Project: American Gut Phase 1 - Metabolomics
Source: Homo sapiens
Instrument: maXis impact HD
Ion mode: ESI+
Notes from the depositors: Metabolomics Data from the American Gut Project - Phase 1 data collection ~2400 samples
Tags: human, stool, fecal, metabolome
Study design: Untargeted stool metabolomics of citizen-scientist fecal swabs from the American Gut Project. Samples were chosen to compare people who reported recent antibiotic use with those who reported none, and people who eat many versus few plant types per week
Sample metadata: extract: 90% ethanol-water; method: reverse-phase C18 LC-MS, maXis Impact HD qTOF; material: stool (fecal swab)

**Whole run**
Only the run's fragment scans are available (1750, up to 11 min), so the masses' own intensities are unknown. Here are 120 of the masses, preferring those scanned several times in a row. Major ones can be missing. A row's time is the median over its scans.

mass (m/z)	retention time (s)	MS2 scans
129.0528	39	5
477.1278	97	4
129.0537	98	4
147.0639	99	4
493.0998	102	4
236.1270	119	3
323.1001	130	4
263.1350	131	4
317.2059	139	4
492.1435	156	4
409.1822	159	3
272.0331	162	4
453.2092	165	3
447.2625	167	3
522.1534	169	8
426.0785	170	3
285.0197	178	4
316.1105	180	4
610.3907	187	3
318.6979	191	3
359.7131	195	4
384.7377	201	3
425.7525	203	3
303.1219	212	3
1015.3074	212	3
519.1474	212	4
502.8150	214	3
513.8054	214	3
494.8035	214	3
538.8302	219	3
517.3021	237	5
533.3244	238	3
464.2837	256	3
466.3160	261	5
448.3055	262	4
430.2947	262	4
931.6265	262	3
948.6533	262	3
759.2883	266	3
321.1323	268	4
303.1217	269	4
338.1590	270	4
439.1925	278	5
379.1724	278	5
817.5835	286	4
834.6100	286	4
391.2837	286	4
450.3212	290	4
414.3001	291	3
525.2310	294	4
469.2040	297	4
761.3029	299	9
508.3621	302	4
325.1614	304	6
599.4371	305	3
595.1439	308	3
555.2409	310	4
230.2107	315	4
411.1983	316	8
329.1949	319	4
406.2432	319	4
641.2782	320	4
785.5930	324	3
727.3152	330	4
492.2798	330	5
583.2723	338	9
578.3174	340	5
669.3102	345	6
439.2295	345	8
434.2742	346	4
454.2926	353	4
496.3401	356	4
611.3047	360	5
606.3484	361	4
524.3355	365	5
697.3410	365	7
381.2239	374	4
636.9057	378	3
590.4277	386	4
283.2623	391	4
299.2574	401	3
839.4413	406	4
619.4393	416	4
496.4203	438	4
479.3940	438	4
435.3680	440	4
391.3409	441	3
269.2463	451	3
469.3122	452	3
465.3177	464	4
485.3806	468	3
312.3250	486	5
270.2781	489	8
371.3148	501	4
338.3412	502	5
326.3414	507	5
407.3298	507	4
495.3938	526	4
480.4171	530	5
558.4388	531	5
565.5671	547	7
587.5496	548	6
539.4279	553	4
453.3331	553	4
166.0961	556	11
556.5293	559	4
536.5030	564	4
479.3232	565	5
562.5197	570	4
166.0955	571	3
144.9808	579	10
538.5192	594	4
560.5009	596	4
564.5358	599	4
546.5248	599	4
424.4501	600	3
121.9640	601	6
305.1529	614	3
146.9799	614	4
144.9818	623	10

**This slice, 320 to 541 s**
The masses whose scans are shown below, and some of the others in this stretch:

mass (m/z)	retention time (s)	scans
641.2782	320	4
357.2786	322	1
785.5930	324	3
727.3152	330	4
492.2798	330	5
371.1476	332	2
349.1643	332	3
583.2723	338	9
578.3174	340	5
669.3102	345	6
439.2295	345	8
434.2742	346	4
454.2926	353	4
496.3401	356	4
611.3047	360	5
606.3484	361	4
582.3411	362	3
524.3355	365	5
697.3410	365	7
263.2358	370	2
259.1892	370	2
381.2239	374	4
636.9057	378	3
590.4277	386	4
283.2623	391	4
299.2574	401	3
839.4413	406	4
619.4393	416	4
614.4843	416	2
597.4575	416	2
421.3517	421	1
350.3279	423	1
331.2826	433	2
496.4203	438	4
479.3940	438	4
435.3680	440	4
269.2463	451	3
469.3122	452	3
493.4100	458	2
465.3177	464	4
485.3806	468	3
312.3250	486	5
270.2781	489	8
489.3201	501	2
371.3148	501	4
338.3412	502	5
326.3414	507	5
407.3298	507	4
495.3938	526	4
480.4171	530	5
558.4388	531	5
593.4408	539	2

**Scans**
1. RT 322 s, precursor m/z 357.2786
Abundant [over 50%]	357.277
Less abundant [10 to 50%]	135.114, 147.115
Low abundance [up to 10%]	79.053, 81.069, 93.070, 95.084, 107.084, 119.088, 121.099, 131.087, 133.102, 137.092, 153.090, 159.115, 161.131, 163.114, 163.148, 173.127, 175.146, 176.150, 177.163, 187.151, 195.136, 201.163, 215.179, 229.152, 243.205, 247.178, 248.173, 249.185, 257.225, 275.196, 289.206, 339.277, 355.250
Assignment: Composition C24H37O2+; not identified further. Confidence 1.00.

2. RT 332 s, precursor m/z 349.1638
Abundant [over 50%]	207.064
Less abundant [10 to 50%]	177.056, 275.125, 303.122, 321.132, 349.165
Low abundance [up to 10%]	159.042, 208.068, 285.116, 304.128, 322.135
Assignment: Precursor loses C2H4 to 321.132, C2H6O to 303.122. [M+H]+ of C19H24O6; a weak lead is Mycophenolic acid ethyl ester, CCOC(=O)CCC(C)=CCc1c(O)c2c(c(C)c1OC)COC2=O or something close to it. Confidence 0.50. Likely class: Isocoumarans.
Chance of each structure for C19H24O6 [M+H]+: Mycophenolic acid ethyl ester, CCOC(=O)CCC(C)=CCc1c(O)c2c(c(C)c1OC)COC2=O (0.40); COC(=O)CC(C)C(C)=CCc1c(O)c2c(c(C)c1OC)COC2=O (0.07); CCC(CC(C)=CCc1c(O)c2c(c(C)c1OC)COC2=O)C(=O)O (0.05); COc1c(C)c2c(c(O)c1CC=C(C)C(C)C(C)C(=O)O)C(=O)OC2 (0.03); COC(=O)C(C)CC(C)=CCc1c(O)c2c(c(C)c1OC)COC2=O (0.03); other (0.42)

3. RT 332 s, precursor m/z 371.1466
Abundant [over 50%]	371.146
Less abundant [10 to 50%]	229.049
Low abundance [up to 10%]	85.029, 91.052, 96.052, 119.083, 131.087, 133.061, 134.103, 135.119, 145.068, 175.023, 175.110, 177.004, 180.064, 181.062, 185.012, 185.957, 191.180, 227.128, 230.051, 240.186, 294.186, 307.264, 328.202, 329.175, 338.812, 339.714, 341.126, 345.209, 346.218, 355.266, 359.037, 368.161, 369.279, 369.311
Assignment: Appears at about the same time as scan 2, and the two masses fit one molecule, C19H24O6, as [M+H]+ there and [M+Na]+ here. That would make the ion C19H24NaO6+.

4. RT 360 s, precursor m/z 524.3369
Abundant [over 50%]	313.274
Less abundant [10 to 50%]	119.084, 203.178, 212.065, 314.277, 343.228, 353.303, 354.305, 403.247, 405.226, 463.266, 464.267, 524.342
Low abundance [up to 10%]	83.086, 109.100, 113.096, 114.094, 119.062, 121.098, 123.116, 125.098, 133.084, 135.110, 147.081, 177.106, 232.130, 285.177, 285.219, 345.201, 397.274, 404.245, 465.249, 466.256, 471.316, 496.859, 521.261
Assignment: [M+H]+ of C25H50NO8P; a weak lead is CCCCCCCCCCCCCCCC(=O)OCC(O)COP(=O)(O)OCCNC(=O)CCC or something close to it. Confidence 0.56. Likely class: Glycerophospholipids. A better scan would help confirm this.

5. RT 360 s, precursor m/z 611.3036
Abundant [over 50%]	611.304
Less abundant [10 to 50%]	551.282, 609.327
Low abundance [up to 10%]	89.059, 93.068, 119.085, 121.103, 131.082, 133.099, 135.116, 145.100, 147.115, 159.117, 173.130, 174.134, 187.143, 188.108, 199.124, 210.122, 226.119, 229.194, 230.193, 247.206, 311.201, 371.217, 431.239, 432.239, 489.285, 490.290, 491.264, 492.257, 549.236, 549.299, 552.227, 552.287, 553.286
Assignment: Precursor loses C2H4O2 to 551.282, C6H12O6 to 431.239. Ion formula probably C29H48NaO12+. A better scan would help confirm this. Confidence 0.80.

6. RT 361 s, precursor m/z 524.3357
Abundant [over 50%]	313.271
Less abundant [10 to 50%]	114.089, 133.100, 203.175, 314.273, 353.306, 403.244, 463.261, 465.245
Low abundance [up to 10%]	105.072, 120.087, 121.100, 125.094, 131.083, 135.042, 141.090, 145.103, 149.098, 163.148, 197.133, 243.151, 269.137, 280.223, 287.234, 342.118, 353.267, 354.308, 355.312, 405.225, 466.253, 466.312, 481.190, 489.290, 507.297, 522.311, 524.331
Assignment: Ion formula probably C25H51NO8P+. Confidence 0.58.

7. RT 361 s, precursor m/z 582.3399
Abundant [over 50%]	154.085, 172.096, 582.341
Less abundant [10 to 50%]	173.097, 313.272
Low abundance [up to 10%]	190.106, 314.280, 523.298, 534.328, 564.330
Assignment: Ion C27H53NO10P+, likely [M+H]+ of C27H52NO10P; structure open. Confidence 0.89.
Chance of each structure for C27H52NO10P [M+H]+: CCCCCCCCCCCCCCCC(=O)OCC(O)COP(=O)(O)OCC(NC(=O)CCCC)C(=O)O (0.13); other (0.87)

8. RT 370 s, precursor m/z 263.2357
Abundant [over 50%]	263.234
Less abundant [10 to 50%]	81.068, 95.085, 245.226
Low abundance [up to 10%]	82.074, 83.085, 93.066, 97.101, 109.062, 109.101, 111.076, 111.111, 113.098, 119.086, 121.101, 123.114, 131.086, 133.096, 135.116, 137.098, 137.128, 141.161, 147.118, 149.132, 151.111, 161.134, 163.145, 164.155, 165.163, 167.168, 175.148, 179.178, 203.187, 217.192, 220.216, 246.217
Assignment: Composition C18H31O+; not identified further. Confidence 0.98.

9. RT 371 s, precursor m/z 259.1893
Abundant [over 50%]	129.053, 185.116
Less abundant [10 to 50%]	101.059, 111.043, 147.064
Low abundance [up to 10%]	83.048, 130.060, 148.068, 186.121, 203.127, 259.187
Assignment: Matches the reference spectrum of dibutyladipate. Formula C14H26O4, ion [M+H]+, structure CCCCOC(=O)CCCCC(=O)OCCCC. No standard was run, so an isomer is possible.

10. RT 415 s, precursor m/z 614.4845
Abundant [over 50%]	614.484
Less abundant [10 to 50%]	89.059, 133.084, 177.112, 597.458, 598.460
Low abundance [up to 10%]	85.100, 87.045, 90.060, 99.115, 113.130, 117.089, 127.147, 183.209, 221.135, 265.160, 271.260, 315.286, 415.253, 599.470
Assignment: Precursor loses NH3 to 597.458. [M+NH4]+ of C31H64O10; a weak lead is CCCCCCCCCCCCCOCCOCCOCCOCCOCCOCCOCCOCCOCCO or something close to it. Confidence 0.51. Likely class: Organooxygen compounds.
Chance of each structure for C31H64O10 [M+NH4]+: CCCCCCCCCCCCCOCCOCCOCCOCCOCCOCCOCCOCCOCCO (0.37); CC(C)CCCCCCCCCCOCCOCCOCCOCCOCCOCCOCCOCCOCCO (0.06); CCCCCCCCCCC(C)COCCOCCOCCOCCOCCOCCOCCOCCOCCO (0.04); other (0.53)

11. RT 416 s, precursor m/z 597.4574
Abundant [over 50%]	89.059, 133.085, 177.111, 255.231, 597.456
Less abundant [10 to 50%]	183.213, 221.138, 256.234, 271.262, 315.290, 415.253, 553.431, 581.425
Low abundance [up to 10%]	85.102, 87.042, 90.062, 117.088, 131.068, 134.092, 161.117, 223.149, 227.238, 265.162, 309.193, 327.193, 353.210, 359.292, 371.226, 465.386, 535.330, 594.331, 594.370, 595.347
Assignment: Elutes with scan 10, and together they fit one molecule, C31H64O10, as [M+NH4]+ there and [M+H]+ here. So this ion is probably C31H65O10+.
Chance of each structure for C31H64O10 [M+H]+: CCCCCCCCCCCCCOCCOCCOCCOCCOCCOCCOCCOCCOCCO (0.32); CC(C)CCCCCCCCCCOCCOCCOCCOCCOCCOCCOCCOCCOCCO (0.05); CCCCCCCCCCC(C)COCCOCCOCCOCCOCCOCCOCCOCCOCCO (0.04); other (0.59)

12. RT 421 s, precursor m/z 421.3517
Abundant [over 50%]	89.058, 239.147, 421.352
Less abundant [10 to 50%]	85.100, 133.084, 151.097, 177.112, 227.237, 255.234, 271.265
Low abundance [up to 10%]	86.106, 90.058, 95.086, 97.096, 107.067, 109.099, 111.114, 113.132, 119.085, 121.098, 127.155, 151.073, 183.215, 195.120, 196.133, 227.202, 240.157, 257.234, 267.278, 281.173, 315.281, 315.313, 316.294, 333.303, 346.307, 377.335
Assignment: Ion C23H49O6+, likely [M+H]+ of C23H48O6; structure open. Confidence 0.93. Likely class: Organooxygen compounds.
Chance of each structure for C23H48O6 [M+H]+: 2-[2-[2-[2-(2-tridecoxyethoxy)ethoxy]ethoxy]ethoxy]ethanol, CCCCCCCCCCCCCOCCOCCOCCOCCOCCO (0.46); CC(C)CC(C)CC(C)CC(C)COCCOCCOCCOCCOCCO (0.04); CC(C)CC(C)CCCC(C)CCOCCOCCOCCOCCOCCO (0.03); other (0.47)

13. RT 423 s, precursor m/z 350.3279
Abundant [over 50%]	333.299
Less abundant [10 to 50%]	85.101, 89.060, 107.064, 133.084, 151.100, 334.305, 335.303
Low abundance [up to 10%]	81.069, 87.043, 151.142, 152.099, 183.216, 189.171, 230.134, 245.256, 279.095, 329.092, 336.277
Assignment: Precursor loses NH3 to 333.299. Ion C19H44NO4+, likely [M+NH4]+ of C19H40O4; structure open. Confidence 0.89. Likely class: Organooxygen compounds. A better scan would help confirm this.
Chance of each structure for C19H40O4 [M+NH4]+: 2-[2-(2-tridecoxyethoxy)ethoxy]ethanol, CCCCCCCCCCCCCOCCOCCOCCO (0.40); 2-[2-[2-(11-methyldodecoxy)ethoxy]ethoxy]ethanol, CC(C)CCCCCCCCCCOCCOCCOCCO (0.06); other (0.54)

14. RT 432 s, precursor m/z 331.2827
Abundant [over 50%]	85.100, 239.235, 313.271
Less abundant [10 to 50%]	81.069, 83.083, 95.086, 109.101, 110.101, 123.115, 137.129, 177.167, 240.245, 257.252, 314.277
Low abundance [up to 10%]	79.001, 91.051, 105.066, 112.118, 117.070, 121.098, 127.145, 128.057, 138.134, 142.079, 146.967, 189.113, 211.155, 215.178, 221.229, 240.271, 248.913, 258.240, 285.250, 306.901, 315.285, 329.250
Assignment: Ion C19H39O4+, likely [M+H]+ of C19H38O4; structure open. Confidence 0.80.

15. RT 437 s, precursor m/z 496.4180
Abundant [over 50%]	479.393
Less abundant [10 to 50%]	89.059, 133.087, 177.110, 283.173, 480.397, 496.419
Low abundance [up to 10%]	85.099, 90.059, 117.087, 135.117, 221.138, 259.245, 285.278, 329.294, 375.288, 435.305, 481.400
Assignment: Composition C26H58NO7+; not identified further. Confidence 0.97. Likely class: Organooxygen compounds.

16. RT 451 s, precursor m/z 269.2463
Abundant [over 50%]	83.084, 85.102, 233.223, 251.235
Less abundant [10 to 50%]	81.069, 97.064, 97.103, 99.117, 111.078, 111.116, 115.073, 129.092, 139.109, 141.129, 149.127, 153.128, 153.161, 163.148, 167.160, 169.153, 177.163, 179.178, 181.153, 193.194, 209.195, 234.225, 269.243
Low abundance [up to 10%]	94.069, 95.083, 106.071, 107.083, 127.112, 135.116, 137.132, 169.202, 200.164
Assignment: Composition C17H33O2+; not identified further. Confidence 0.99.

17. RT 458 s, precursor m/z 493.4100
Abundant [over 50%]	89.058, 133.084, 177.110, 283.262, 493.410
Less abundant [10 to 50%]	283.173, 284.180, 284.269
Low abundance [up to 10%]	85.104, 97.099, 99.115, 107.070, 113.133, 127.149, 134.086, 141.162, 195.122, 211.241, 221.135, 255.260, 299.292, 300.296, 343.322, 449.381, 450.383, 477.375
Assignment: Ion C27H57O7+, likely [M+H]+ of C27H56O7; structure open. Confidence 0.92. Likely class: Organooxygen compounds.
Chance of each structure for C27H56O7 [M+H]+: CCCCCCCCCCCCCCCOCCOCCOCCOCCOCCOCCO (0.45); other (0.55)

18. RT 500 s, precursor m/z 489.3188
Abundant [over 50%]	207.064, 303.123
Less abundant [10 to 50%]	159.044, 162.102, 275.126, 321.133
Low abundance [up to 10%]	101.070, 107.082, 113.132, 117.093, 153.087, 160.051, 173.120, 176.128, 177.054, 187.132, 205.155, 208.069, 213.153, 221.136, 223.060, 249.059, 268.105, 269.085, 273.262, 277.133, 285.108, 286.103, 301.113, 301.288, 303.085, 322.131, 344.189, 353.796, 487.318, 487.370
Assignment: [M+H]+ of C29H44O6; a weak lead is CCCCCCCCCCCCOC(=O)CCC(C)=CCc1c(O)c2c(c(C)c1OC)COC2=O or something close to it. Confidence 0.50.

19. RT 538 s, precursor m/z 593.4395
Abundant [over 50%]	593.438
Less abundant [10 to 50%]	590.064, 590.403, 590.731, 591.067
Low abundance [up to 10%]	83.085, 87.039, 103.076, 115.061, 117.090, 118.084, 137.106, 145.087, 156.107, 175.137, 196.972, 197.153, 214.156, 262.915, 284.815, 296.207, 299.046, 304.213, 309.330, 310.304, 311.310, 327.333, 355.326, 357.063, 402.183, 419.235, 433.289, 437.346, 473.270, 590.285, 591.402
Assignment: By mass alone: 137.106 C8H13N2+, 118.084 C5H12NO2+, 83.085 C6H11+.

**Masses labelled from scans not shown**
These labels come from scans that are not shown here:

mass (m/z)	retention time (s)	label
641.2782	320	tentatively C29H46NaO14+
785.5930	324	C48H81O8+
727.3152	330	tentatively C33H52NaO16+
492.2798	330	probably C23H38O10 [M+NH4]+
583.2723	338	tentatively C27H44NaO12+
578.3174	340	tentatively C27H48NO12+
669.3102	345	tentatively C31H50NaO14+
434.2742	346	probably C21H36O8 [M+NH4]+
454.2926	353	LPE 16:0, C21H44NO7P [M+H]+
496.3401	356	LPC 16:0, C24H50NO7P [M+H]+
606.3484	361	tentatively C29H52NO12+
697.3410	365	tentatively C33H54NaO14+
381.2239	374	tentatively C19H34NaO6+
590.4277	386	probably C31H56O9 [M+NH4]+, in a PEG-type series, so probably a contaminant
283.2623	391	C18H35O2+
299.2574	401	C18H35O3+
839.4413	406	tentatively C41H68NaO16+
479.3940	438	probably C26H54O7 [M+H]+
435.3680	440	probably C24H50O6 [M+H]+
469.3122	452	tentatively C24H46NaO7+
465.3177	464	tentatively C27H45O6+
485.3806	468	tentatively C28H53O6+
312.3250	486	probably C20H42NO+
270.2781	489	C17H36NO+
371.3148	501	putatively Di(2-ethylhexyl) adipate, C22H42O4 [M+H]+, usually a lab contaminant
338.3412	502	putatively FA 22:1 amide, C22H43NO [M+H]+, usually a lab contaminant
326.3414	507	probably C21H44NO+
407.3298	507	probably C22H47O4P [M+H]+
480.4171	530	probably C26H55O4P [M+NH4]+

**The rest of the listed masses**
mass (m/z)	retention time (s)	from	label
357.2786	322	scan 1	C24H37O2+
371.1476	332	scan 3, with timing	probably [M+Na]+ of the molecule that gives 349.1643 (tentatively Mycophenolic acid ethyl ester or an isomer)
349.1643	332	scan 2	tentatively Mycophenolic acid ethyl ester or an isomer, C19H24O6 [M+H]+
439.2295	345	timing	probably [M+Na]+ of the molecule that gives 434.2742 (C21H36O8)
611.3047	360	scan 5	tentatively C29H48NaO12+
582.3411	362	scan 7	probably C27H52NO10P [M+H]+
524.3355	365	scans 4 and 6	tentatively CCCCCCCCCCCCCCCC(=O)OCC(O)COP(=O)(O)OCCNC(=O)CCC or an isomer, C25H50NO8P [M+H]+
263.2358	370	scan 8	C18H31O+
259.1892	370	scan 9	putatively dibutyladipate, C14H26O4 [M+H]+, usually a lab contaminant
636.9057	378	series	likely a PEG-type polymer or detergent, one of a series with steps of C2H4O
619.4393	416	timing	probably [M+Na]+ of the molecule that gives 614.4843 (tentatively CCCCCCCCCCCCCOCCOCCOCCOCCOCCOCCOCCOCCOCCO or an isomer), usually a lab contaminant
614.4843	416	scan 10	tentatively CCCCCCCCCCCCCOCCOCCOCCOCCOCCOCCOCCOCCOCCO or an isomer, C31H64O10 [M+NH4]+, usually a lab contaminant
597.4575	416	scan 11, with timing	probably [M+H]+ of the molecule that gives 614.4843 (tentatively CCCCCCCCCCCCCOCCOCCOCCOCCOCCOCCOCCOCCOCCO or an isomer), usually a lab contaminant
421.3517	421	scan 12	probably C23H48O6 [M+H]+, in a PEG-type series, so probably a contaminant
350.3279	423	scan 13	probably C19H40O4 [M+NH4]+, in a PEG-type series, so probably a contaminant
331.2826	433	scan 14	probably C19H38O4 [M+H]+
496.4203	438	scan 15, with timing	probably [M+NH4]+ of the molecule that gives 479.3940 (C26H54O7)
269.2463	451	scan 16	C17H33O2+
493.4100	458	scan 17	probably C27H56O7 [M+H]+
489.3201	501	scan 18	tentatively CCCCCCCCCCCCOC(=O)CCC(C)=CCc1c(O)c2c(c(C)c1OC)COC2=O or an isomer, C29H44O6 [M+H]+
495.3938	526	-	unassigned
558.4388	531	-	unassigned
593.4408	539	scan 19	unassigned

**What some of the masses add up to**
- At 332 s, 2 masses probably come from one molecule, tentatively Mycophenolic acid ethyl ester or an isomer (C19H24O6): 349.1643 [M+H]+ and 371.1476 [M+Na]+.
- At 346 s, 2 masses probably come from one molecule, C21H36O8: 434.2742 [M+NH4]+ and 439.2295 [M+Na]+.
- At 416 s, 3 masses probably come from one molecule, tentatively CCCCCCCCCCCCCOCCOCCOCCOCCOCCOCCOCCOCCOCCO or an isomer (C31H64O10), usually a lab contaminant: 614.4843 [M+NH4]+, 597.4575 [M+H]+ and 619.4393 [M+Na]+.
- At 438 s, 2 masses probably come from one molecule, C26H54O7: 479.3940 [M+H]+ and 496.4203 [M+NH4]+.